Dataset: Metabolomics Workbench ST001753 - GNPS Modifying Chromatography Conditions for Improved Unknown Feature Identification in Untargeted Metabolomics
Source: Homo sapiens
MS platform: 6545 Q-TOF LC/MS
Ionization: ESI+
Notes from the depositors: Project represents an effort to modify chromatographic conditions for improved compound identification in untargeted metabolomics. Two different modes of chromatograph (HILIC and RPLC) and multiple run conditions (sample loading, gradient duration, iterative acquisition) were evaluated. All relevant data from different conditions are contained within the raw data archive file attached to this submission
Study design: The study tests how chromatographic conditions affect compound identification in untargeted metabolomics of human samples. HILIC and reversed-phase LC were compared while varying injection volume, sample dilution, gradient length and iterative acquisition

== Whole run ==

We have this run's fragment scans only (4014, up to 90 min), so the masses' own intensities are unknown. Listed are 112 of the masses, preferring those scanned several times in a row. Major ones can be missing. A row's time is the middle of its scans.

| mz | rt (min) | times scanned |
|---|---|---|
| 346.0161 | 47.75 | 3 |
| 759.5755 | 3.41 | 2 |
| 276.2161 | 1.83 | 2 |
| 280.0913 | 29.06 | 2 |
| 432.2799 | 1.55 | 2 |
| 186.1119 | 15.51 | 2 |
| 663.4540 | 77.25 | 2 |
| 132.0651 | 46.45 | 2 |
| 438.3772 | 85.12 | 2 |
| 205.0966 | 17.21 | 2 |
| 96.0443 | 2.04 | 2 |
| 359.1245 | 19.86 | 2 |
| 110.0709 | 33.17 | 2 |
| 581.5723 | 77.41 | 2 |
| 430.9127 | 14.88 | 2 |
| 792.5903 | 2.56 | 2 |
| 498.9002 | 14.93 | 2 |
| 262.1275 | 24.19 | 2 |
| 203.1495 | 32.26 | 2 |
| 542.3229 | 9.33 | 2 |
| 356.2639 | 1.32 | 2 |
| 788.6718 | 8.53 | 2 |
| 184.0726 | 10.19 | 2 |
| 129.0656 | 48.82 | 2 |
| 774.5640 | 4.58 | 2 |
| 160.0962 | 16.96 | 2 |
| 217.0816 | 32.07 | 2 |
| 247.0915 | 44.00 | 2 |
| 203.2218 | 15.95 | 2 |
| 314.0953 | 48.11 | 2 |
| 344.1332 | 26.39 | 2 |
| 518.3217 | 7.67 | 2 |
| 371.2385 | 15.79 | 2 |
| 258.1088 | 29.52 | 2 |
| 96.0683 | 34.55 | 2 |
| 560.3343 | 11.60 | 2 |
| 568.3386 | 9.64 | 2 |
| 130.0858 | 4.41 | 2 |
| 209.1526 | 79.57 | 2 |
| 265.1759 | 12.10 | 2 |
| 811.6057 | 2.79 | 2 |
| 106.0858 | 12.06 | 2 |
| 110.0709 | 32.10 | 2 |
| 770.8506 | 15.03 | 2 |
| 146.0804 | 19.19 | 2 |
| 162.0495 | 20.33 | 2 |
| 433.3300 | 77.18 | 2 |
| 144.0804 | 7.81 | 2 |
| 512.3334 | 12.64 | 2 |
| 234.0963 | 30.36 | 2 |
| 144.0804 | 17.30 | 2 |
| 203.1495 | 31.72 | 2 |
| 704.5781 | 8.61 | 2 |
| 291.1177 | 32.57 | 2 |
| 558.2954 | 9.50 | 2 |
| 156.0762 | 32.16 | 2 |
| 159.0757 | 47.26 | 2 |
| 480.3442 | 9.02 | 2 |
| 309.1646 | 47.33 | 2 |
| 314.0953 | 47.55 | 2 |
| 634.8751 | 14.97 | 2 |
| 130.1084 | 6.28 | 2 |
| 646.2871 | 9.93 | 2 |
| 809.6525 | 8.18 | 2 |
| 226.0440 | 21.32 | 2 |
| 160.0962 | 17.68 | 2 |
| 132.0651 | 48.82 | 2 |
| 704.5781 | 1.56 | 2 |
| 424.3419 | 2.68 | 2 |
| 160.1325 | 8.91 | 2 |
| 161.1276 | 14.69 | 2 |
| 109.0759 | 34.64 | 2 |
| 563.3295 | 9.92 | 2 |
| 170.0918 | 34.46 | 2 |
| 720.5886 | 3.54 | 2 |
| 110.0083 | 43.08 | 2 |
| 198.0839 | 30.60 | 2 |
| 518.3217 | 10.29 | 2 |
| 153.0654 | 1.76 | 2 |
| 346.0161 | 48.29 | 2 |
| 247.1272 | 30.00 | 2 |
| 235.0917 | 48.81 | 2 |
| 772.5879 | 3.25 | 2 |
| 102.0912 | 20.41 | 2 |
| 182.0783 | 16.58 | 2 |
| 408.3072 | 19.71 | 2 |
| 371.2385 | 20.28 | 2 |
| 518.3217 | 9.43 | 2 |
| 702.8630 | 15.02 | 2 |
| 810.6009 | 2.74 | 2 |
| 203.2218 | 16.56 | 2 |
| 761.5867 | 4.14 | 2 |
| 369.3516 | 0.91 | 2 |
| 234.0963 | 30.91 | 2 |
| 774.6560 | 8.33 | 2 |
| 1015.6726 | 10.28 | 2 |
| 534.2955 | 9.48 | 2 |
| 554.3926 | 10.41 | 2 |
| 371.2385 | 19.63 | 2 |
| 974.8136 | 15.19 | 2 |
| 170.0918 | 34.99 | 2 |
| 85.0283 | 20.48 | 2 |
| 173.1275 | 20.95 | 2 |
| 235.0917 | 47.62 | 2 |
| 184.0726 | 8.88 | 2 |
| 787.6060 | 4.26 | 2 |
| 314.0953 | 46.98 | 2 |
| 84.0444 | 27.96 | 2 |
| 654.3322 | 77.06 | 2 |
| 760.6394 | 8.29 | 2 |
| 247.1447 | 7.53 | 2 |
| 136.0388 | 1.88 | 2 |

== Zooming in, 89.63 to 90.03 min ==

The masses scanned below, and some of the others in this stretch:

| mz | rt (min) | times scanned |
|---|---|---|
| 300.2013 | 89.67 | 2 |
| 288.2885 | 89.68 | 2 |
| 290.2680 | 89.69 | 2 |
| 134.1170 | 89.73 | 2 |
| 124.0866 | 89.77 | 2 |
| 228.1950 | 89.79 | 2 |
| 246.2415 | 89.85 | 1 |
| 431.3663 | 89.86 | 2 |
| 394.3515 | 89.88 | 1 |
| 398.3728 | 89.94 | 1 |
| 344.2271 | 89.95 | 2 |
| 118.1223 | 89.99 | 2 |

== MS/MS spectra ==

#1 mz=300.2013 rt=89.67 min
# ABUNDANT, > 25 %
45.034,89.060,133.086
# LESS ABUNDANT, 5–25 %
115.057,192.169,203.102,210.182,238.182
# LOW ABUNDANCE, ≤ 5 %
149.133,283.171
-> [M+NH4]+ of C12H26O7, probably Hexaethylene glycol, OCCOCCOCCOCCOCCOCCO.
Structure candidates for C12H26O7 [M+NH4]+, most likely first: 0.89 Hexaethylene glycol, OCCOCCOCCOCCOCCOCCO | 0.11 not listed
Fragment ions: 149.133 = C11H17+ | 133.086 = C6H13O3+ (*CCOCCOCCO) | 89.060 = C4H9O2+ (*CCOCCO) | 45.034 = C2H5O+

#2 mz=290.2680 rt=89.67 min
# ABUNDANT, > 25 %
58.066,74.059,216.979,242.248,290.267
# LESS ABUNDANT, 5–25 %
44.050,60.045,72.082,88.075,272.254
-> Ion formula C16H36NO3+; adduct and structure open.
Fragment ions: 290.267 = C16H36NO3+ precursor | 242.248 = C15H32NO+ loss of CH4O2 | 88.075 = C4H10NO+ | 74.059 = C3H8NO+ | 60.045 = C2H6NO+ | 58.066 = C3H8N+ | 44.050 = C2H6N+

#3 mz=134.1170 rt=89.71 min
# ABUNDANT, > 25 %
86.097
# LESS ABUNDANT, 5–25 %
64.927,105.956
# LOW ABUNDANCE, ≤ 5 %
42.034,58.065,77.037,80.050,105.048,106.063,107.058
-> Ion formula probably C6H16NO2+. This spectrum alone may not be enough to confirm it.
Fragment ions: 86.097 = C5H12N+ loss of CH4O2 | 58.065 = C3H8N+ loss of C3H8O2

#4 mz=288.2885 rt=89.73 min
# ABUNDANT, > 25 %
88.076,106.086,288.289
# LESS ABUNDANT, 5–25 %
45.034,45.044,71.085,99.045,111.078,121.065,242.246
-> Likely formula C17H37NO2 ([M+H]+, ion C17H38NO2+).
Structure candidates for C17H34O2 [M+NH4]+, most likely first: 0.13 FA 17:0, CCCCCCCCCCCCCCCCC(=O)O | 0.12 Methyl hexadecanoate, CCCCCCCCCCCCCCCC(=O)OC | 0.75 not listed
Fragment ions: 288.289 = C17H38NO2+ precursor | 106.086 = C4H12NO2+ | 88.076 = C4H10NO+ | 71.085 = C5H11+ | 45.034 = C2H5O+

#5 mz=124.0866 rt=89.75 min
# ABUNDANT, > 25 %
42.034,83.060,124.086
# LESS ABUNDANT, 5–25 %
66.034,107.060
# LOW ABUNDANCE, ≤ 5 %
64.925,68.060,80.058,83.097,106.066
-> Ion formula C6H10N3+; adduct and structure open.
Fragment ions: 124.086 = C6H10N3+ precursor | 107.060 = C6H7N2+ loss of NH3 | 83.060 = C4H7N2+ loss of C2H3N | 66.034 = C4H4N+ loss of C2H6N2 | 42.034 = C2H4N+ loss of C4H6N2

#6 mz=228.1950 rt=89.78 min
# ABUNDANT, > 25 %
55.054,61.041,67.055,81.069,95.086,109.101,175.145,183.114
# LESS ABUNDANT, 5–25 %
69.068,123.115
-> Ion formula probably C13H26NO2+. A better scan would help confirm this.
Fragment ions: 109.101 = C8H13+ | 95.086 = C7H11+ | 81.069 = C6H9+ | 67.055 = C5H7+ | 55.054 = C4H7+

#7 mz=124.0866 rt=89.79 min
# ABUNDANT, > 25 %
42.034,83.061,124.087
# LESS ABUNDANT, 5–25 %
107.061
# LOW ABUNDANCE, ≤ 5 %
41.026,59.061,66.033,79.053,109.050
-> Ion formula C6H10N3+; adduct and structure open.
Fragment ions: 124.087 = C6H10N3+ precursor | 107.061 = C6H7N2+ loss of NH3 | 83.061 = C4H7N2+ loss of C2H3N | 66.033 = C4H4N+ loss of C2H6N2 | 59.061 = C2H7N2+ loss of C4H3N | 42.034 = C2H4N+ loss of C4H6N2

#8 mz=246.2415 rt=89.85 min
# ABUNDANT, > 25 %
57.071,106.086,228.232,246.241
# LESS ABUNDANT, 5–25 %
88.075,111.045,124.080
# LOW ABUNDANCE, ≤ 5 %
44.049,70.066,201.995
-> Ion formula C14H32NO2+; adduct and structure open.
Fragment ions: 246.241 = C14H32NO2+ precursor | 228.232 = C14H30NO+ loss of H2O | 57.071 = C4H9+

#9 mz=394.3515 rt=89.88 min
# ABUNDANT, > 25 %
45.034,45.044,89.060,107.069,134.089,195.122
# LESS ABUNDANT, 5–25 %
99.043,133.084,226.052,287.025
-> Ion formula probably C21H48NO5+. This spectrum alone may not be enough to confirm it.
Fragment ions: 195.122 = C8H19O5+ | 45.034 = C2H5O+

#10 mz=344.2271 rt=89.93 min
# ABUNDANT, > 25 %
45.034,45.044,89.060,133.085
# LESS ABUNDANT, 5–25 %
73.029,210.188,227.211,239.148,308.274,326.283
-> Best structure, with high confidence: heptaethylene glycol, OCCOCCOCCOCCOCCOCCOCCO (C14H30O8, [M+NH4]+). Class: Organooxygen compounds.
Structure candidates for C14H30O8 [M+NH4]+, most likely first: 0.95 heptaethylene glycol, OCCOCCOCCOCCOCCOCCOCCO | 0.05 not listed
Fragment ions: 239.148 = C10H23O6+ (*OCCOCCOCCOCCOCCO) | 133.085 = C6H13O3+ (*CCOCCOCCO) | 89.060 = C4H9O2+ (*CCOCCO) | 73.029 = C3H5O2+ | 45.034 = C2H5O+

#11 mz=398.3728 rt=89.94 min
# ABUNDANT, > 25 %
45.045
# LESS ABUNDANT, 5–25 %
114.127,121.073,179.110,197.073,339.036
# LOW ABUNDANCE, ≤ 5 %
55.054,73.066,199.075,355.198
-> Fragments with one fitting formula: 114.127 C7H16N+. Formula candidates: C23H48N3O2+ 0.20.

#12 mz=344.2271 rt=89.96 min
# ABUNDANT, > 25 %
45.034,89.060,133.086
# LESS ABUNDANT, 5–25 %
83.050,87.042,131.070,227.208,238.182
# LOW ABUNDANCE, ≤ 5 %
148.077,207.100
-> [M+NH4]+ of C14H30O8; probably heptaethylene glycol, OCCOCCOCCOCCOCCOCCOCCO or a near isomer. Class: Organooxygen compounds.
Structure candidates for C14H30O8 [M+NH4]+, most likely first: 0.44 heptaethylene glycol, OCCOCCOCCOCCOCCOCCOCCO | 0.56 not listed
Fragment ions: 133.086 = C6H13O3+ | 131.070 = C6H11O3+ | 89.060 = C4H9O2+ | 45.034 = C2H5O+

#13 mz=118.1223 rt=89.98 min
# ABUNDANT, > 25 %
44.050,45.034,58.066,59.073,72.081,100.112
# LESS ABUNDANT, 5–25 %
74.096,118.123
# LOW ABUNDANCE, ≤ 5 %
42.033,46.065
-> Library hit: N,N-Diethylethanolamine; C6H15NO; [M+H]+; CCN(CC)CCO. (Organonitrogen compounds).
Fragment ions: 118.123 = C6H16NO+ precursor | 100.112 = C6H14N+ loss of H2O | 74.096 = C4H12N+ loss of C2H4O | 72.081 = C4H10N+ loss of C2H6O | 58.066 = C3H8N+ loss of C3H8O | 46.065 = C2H8N+ loss of C4H8O | 44.050 = C2H6N+ loss of C4H10O

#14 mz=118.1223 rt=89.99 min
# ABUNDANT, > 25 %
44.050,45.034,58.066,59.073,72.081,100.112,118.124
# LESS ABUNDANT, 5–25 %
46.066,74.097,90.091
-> Neutral formula C6H15NO ([M+H]+); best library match N,N-Diethylethanolamine, SMILES CCN(CC)CCO. Belongs to Organic nitrogen compounds > Organonitrogen compounds.
Fragment ions: 118.124 = C6H16NO+ precursor | 100.112 = C6H14N+ loss of H2O | 74.097 = C4H12N+ loss of C2H4O | 72.081 = C4H10N+ loss of C2H6O | 58.066 = C3H8N+ loss of C3H8O | 46.066 = C2H8N+ loss of C4H8O | 45.034 = C2H5O+ loss of C4H11N | 44.050 = C2H6N+ loss of C4H10O

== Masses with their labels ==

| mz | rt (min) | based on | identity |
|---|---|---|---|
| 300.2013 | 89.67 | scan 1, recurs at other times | likely Hexaethylene glycol, C12H26O7 [M+NH4]+, usually a lab contaminant (perhaps background, or a peak's tail) |
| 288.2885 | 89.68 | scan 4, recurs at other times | probably C17H37NO2 [M+H]+ (perhaps background, or a peak's tail) |
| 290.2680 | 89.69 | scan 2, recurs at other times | C16H36NO3+ (perhaps background, or a peak's tail) |
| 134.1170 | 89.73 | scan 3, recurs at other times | tentatively C6H16NO2+ (perhaps background, or a peak's tail) |
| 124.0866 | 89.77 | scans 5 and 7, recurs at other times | C6H10N3+ (perhaps background, or a peak's tail) |
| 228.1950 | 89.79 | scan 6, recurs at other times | tentatively C13H26NO2+ (perhaps background, or a peak's tail) |
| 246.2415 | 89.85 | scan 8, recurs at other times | C14H32NO2+ (perhaps background, or a peak's tail) |
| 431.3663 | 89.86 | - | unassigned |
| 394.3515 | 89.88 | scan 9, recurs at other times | tentatively C21H48NO5+ (perhaps background, or a peak's tail) |
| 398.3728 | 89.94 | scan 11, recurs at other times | unassigned (perhaps background, or a peak's tail) |
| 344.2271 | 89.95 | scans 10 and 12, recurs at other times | heptaethylene glycol, C14H30O8 [M+NH4]+, usually a lab contaminant (perhaps background, or a peak's tail) |
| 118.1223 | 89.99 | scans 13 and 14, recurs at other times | putatively N,N-Diethylethanolamine, C6H15NO [M+H]+, usually a lab contaminant (perhaps background, or a peak's tail) |